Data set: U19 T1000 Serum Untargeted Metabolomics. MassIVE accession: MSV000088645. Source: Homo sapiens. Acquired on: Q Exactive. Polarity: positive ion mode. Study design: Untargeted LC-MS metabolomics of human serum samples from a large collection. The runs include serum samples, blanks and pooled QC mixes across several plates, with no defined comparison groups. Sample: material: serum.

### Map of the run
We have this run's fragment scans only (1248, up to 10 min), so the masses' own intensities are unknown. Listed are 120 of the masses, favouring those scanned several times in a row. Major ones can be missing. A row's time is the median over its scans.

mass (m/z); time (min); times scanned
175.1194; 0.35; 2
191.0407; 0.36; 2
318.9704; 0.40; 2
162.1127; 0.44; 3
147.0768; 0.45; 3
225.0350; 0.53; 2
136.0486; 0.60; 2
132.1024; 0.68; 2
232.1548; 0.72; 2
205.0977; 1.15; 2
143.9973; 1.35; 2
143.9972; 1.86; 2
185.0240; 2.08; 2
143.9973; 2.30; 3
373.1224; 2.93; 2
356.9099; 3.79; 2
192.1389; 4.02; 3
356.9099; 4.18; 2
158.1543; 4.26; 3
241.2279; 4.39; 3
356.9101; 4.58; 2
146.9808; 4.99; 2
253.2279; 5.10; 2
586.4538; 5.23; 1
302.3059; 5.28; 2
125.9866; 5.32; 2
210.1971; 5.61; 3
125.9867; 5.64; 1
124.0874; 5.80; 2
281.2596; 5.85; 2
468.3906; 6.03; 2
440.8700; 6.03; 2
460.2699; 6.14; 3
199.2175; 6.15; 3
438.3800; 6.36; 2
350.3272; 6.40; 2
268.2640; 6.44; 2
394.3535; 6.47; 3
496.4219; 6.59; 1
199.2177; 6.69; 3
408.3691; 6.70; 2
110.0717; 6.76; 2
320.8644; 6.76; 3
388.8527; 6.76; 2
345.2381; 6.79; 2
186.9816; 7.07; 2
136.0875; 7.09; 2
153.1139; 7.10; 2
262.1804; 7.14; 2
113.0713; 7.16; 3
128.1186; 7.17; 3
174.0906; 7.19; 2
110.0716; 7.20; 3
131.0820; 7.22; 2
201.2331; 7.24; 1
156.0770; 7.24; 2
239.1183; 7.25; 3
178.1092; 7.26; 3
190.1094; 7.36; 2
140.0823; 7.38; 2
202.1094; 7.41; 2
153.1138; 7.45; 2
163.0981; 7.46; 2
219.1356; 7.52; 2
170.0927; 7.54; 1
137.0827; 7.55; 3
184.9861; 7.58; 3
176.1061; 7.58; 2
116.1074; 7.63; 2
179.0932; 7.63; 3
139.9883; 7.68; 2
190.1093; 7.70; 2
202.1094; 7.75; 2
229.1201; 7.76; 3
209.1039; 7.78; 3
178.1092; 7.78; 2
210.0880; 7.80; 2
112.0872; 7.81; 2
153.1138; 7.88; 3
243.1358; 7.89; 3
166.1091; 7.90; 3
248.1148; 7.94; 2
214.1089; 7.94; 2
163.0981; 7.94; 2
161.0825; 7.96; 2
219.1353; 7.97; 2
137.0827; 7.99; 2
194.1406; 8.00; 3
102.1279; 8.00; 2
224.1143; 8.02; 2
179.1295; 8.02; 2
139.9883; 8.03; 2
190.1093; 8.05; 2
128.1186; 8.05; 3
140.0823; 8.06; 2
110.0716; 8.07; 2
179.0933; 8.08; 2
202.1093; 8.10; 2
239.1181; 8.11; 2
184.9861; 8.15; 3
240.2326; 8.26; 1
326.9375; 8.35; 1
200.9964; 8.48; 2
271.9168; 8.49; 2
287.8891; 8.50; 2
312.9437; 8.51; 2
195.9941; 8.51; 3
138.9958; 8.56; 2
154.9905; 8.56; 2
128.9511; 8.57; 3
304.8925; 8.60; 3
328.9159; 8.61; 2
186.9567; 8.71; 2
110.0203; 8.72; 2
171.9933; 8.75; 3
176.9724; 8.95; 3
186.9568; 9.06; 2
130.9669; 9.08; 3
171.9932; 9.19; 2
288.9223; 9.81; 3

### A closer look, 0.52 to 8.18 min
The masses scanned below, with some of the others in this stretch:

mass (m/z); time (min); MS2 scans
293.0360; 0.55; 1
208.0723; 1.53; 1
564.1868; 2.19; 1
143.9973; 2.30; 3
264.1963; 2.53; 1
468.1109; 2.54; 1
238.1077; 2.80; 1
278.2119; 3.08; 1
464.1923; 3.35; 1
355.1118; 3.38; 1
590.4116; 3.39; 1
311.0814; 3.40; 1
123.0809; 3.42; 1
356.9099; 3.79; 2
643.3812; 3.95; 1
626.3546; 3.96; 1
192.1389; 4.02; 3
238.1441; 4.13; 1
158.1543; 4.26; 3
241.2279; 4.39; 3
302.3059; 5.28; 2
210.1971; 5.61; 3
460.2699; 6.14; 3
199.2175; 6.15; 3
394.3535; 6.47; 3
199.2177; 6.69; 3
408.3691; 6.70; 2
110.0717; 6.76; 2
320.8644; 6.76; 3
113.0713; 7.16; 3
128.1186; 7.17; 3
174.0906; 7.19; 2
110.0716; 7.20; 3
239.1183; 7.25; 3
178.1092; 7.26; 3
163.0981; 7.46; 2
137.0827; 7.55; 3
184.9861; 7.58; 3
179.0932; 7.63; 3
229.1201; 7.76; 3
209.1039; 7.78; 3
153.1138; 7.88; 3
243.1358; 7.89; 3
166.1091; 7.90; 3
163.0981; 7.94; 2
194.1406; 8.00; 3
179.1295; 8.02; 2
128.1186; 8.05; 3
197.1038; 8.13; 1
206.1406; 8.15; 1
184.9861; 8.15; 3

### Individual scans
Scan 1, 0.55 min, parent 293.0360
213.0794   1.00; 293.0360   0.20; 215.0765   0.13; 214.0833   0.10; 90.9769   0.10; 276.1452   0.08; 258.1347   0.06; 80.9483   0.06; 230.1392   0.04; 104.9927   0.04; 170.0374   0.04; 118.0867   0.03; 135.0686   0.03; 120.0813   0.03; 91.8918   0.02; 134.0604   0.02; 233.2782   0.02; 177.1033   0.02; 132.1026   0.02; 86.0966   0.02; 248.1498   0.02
C10H14ClN2O4S+; most likely C10H13ClN2O4S as [M+H]+. No structure assigned. Confidence 0.94. Likely class: Diazinanes.
Ranked candidates for C10H13ClN2O4S [M+H]+:
- O=S(=O)(O)Oc1cc(N2CCNCC2)ccc1Cl (in silico), p=0.09
- O=S(=O)(O)Oc1ccc(N2CCNCC2)cc1Cl (in silico), p=0.09
- none of these, p=0.82

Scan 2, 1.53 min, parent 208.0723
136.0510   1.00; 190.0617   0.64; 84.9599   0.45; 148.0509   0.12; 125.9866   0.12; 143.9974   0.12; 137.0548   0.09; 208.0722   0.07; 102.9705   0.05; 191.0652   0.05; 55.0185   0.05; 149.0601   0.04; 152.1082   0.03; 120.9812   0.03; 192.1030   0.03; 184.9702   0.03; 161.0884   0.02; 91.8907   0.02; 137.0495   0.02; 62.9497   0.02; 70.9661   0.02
Assigned product ions: 190.0617 C9H8N3O2+, 136.0510 C6H6N3O+. C9H10N3O3+; most likely C9H9N3O3 as [M+H]+. No structure assigned. Confidence 0.99.
Ranked candidates for C9H9N3O3 [M+H]+:
- triazolopropionic acid, O=C(O)CCn1nc2ccccn2c1=O, p=0.45
- none of these, p=0.55

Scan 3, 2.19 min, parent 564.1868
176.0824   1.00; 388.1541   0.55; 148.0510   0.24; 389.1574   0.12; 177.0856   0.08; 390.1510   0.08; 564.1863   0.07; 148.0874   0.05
C25H31ClN5O8+; most likely C25H30ClN5O8 as [M+H]+. No structure assigned. Confidence 0.98.
Ranked candidates for C25H30ClN5O8 [M+H]+:
- O=C(O)C1OC(Oc2ccc(N3CCN(CCCn4nc5ccccn5c4=O)CC3)cc2Cl)C(O)C(O)C1O (in silico), p=0.21
- none of these, p=0.79

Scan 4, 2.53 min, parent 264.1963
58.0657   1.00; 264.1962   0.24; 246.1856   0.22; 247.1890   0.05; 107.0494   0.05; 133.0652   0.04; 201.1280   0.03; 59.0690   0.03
The precursor loses H2O (water) to 246.1856. Diagnostic: 58.0657 dimethyliminium. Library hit: Desvenlafaxine; C16H25NO2; [M+H]+; c1cc(C(CN(C)C)C2(O)CCCCC2)ccc1O.

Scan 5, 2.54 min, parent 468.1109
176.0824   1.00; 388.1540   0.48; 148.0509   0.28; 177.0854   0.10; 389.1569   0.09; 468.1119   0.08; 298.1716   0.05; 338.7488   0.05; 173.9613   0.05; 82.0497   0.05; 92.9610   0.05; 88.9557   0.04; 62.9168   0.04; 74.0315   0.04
C19H23ClN5O5S+; most likely C19H22ClN5O5S as [M+H]+. No structure assigned. Confidence 0.95.
Ranked candidates for C19H22ClN5O5S [M+H]+:
- O=c1n(CCCN2CCN(c3ccc(OS(=O)(=O)O)c(Cl)c3)CC2)nc2ccccn12 (in silico), p=0.14
- O=c1n(CCCN2CCN(c3ccc(Cl)c(OS(=O)(=O)O)c3)CC2)nc2ccccn12 (in silico), p=0.08
- none of these, p=0.78

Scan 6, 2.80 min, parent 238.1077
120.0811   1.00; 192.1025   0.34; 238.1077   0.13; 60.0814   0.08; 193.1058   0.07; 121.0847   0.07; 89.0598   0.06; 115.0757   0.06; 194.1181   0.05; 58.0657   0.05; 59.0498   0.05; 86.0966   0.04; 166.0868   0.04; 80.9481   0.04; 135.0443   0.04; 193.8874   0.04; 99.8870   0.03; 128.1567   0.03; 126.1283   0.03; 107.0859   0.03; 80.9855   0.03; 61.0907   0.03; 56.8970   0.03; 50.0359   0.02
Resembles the [M+H]+ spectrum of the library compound (C=CC(=O)NC(Cc1ccccc1)C(=O)O, m/z 220.0968); the precursor differs by +H2O. (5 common, 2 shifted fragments) Ion formula C12H16NO4+. The link is tentative.

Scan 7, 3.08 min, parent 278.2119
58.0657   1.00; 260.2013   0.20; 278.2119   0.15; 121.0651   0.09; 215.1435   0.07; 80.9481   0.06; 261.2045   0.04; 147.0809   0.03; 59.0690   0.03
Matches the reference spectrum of Venlafaxine. Formula C17H27NO2, ion [M+H]+, structure C1CCCCC1(O)C(CN(C)C)c1ccc(OC)cc1. Alternative with the same formula: Zenidolol (Cc1ccc(OCC(O)C(C)NC(C)C)c2c1CCC2).

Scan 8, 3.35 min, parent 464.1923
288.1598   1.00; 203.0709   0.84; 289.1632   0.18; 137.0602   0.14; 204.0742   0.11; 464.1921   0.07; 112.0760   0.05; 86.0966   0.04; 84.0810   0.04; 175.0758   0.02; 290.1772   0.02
Peaks explained: 288.1598 C17H22NO3+, 203.0709 C12H11O3+, 137.0602 C8H9O2+, 112.0760 C6H10NO+. C23H30NO9+; most likely C23H29NO9 as [M+H]+. No structure assigned. Confidence 0.98.
Ranked candidates for C23H29NO9 [M+H]+:
- COc1cc(C=CC=CC(=O)N2CCCCC2)ccc1OC1OC(C(=O)O)C(O)C(O)C1O (in silico), p=0.21
- COc1ccc(C=CC=CC(=O)N2CCCCC2)cc1OC1OC(C(=O)O)C(O)C(O)C1O (in silico), p=0.03
- none of these, p=0.76

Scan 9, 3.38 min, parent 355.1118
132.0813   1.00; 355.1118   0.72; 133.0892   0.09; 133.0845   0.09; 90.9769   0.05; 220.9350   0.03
The ion is C19H19N2O3S+. Confidence 1.00. Likely class: Phenol ethers.

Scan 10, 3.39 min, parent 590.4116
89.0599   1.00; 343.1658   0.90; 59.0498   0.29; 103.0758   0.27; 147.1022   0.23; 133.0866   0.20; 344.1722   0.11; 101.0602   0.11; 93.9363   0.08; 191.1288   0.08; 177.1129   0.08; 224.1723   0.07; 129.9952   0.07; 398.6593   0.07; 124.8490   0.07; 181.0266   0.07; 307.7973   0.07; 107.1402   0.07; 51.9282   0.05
C27H60NO12+; most likely C27H56O12 as [M+NH4]+. No structure assigned. Confidence 0.92.
Ranked candidates for C27H56O12 [M+NH4]+:
- CCCCOCCOCCOCCOCCOCCOCCOCCOCCOCCOCCOCCOC, p=0.24
- CCCCCOCCOCCOCCOCCOCCOCCOCCOCCOCCOCCOCCO, p=0.04
- COCCOCCOCCOCCOCCOCCOCCOCCOCCOCCOCCOC(C)(C)C (in silico), p=0.03
- none of these, p=0.69

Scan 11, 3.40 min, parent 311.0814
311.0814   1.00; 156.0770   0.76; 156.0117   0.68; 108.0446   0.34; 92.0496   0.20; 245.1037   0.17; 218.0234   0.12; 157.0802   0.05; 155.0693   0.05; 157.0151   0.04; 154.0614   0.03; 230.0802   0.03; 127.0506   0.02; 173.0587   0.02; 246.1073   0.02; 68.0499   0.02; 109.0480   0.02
Level 2: Sulfadimethoxine | C12H14N4O4S | [M+H]+ | COc1cc(NS(=O)(=O)c2ccc(N)cc2)nc(OC)n1 The spectrum does not separate it from Sulfadoxine (COc1ncnc(NS(=O)(=O)c2ccc(N)cc2)c1OC).

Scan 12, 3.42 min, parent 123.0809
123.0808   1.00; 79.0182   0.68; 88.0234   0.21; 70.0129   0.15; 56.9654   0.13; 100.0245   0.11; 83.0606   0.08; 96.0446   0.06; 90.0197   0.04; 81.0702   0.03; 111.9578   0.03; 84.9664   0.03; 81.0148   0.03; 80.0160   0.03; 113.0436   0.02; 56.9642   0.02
C8H11O+; most likely C8H10O as [M+H]+. No structure assigned. Confidence 0.95.

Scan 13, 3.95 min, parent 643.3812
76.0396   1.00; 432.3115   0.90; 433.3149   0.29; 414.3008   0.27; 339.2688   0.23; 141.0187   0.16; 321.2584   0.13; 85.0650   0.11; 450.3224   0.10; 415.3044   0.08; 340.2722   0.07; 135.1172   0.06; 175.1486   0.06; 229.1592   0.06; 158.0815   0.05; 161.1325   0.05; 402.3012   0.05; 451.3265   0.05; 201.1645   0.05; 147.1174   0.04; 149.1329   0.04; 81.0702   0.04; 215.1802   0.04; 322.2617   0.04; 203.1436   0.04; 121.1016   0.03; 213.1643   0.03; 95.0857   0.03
Tentatively Glycochenodeoxycholic acid 3-glucuronide, CC(CCC(=O)NCC(=O)O)C1CCC2C3C(O)CC4CC(OC5OC(C(=O)O)C(O)C(O)C5O)CCC4(C)C3CCC12C or a related isomer (C32H51NO11, [M+NH4]+). Confidence 0.53.
Ranked candidates for C32H51NO11 [M+NH4]+:
- Glycochenodeoxycholic acid 3-glucuronide, CC(CCC(=O)NCC(=O)O)C1CCC2C3C(O)CC4CC(OC5OC(C(=O)O)C(O)C(O)C5O)CCC4(C)C3CCC12C, p=0.33
- none of these, p=0.67

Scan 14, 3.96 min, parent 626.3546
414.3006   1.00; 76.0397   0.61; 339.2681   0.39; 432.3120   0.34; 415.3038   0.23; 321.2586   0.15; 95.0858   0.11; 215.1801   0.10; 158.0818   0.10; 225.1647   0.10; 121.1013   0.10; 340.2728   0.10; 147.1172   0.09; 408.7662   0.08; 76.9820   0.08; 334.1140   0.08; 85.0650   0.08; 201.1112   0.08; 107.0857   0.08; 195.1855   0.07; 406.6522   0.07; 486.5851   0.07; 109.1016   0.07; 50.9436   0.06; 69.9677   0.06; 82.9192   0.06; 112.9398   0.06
Elutes with scan 13, and together they fit one molecule, C32H51NO11, as [M+NH4]+ there and [M+H]+ here. That would make the ion C32H52NO11+.
Ranked candidates for C32H51NO11 [M+H]+:
- Glycochenodeoxycholic acid 3-glucuronide, CC(CCC(=O)NCC(=O)O)C1CCC2C3C(O)CC4CC(OC5OC(C(=O)O)C(O)C(O)C5O)CCC4(C)C3CCC12C, p=0.18
- CC(CCC(=O)NCC(=O)O)C1CCC2C3CCC4CC(OC5OC(C(=O)O)C(O)C(O)C5O)CCC4(C)C3CC(O)C12C (in silico), p=0.04
- none of these, p=0.78

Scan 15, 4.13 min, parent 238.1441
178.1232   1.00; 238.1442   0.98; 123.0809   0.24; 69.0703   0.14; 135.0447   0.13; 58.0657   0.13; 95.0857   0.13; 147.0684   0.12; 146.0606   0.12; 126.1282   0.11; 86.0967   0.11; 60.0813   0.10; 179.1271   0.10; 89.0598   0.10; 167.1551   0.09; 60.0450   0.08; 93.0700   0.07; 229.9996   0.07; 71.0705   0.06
The ion is C13H20NO3+. Confidence 0.97.

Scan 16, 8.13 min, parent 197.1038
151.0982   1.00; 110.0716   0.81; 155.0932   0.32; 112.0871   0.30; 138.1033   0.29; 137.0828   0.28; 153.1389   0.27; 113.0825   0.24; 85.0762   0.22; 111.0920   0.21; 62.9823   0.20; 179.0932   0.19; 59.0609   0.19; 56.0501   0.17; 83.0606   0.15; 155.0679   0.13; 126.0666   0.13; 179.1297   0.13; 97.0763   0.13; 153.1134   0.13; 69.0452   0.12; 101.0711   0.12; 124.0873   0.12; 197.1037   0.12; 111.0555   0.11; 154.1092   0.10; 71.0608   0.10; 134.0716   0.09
Fragments: 151.0982 C7H11N4+, 110.0716 C5H8N3+. C8H13N4O2+; most likely C8H12N4O2 as [M+H]+. No structure assigned. Confidence 0.81.
Ranked candidates for C8H12N4O2 [M+H]+:
- 2-acetamido-3-(1H-imidazol-5-yl)propanamide, CC(=O)NC(Cc1cnc[nH]1)C(N)=O, p=0.09
- N-acetyl-2-amino-3-(1H-imidazol-5-yl)propanamide, CC(=O)NC(=O)C(N)Cc1cnc[nH]1, p=0.06
- CC(=N)NC(Cc1cnc[nH]1)C(=O)O (in silico), p=0.03
- none of these, p=0.82

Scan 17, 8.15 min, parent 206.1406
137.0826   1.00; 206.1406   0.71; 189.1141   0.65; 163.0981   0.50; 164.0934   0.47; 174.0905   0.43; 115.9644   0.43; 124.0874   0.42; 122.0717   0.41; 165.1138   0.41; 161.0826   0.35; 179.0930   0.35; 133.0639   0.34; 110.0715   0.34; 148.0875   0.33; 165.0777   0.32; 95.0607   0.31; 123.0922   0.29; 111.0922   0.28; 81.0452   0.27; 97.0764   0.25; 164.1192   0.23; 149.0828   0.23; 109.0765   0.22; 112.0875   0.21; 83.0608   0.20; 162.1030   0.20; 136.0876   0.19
Ion formula probably C10H16N5+. Confidence 0.68.

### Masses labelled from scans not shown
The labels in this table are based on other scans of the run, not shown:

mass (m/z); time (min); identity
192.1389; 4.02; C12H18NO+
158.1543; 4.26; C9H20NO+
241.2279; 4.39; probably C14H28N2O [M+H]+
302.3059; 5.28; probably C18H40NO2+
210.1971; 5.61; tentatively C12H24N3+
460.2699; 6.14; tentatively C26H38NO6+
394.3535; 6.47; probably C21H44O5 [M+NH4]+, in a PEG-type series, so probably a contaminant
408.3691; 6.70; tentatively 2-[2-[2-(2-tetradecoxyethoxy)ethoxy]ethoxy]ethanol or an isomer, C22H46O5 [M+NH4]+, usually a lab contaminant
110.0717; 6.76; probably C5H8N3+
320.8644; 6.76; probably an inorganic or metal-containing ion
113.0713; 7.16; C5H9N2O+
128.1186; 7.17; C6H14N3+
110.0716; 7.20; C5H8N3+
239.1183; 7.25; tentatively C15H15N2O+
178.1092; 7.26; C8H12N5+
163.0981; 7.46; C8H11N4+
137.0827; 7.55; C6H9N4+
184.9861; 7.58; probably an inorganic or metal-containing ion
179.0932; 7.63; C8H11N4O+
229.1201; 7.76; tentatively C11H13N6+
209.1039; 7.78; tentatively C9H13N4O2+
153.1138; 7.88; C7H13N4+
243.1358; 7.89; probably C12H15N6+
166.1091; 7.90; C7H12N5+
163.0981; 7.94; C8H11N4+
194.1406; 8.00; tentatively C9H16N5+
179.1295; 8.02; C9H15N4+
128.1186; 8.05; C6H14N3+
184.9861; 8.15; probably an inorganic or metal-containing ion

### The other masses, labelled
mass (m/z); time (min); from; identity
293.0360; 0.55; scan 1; probably C10H13ClN2O4S [M+H]+
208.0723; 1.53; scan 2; probably C9H9N3O3 [M+H]+
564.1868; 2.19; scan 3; probably C25H30ClN5O8 [M+H]+
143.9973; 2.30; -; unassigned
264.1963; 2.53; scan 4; putatively Desvenlafaxine, C16H25NO2 [M+H]+
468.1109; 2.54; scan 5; probably C19H22ClN5O5S [M+H]+
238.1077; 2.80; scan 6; C12H16NO4+
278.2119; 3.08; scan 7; putatively Venlafaxine or an isomer, C17H27NO2 [M+H]+
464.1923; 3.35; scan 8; probably C23H29NO9 [M+H]+
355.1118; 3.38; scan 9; C19H19N2O3S+
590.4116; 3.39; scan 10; probably C27H56O12 [M+NH4]+
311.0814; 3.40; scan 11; putatively Sulfadimethoxine or an isomer, C12H14N4O4S [M+H]+, often an added standard
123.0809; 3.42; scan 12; probably C8H10O [M+H]+
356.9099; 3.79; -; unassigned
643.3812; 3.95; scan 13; tentatively Glycochenodeoxycholic acid 3-glucuronide or an isomer, C32H51NO11 [M+NH4]+
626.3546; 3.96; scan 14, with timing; probably [M+H]+ of the molecule that gives 643.3812 (tentatively Glycochenodeoxycholic acid 3-glucuronide or an isomer)
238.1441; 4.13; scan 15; C13H20NO3+
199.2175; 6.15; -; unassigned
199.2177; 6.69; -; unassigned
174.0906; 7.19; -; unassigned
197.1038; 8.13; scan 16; probably C8H12N4O2 [M+H]+
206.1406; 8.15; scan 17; tentatively C10H16N5+

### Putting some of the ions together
- At 3.95 min, 2 masses probably come from one molecule, tentatively Glycochenodeoxycholic acid 3-glucuronide or an isomer (C32H51NO11): 643.3812 [M+NH4]+ and 626.3546 [M+H]+.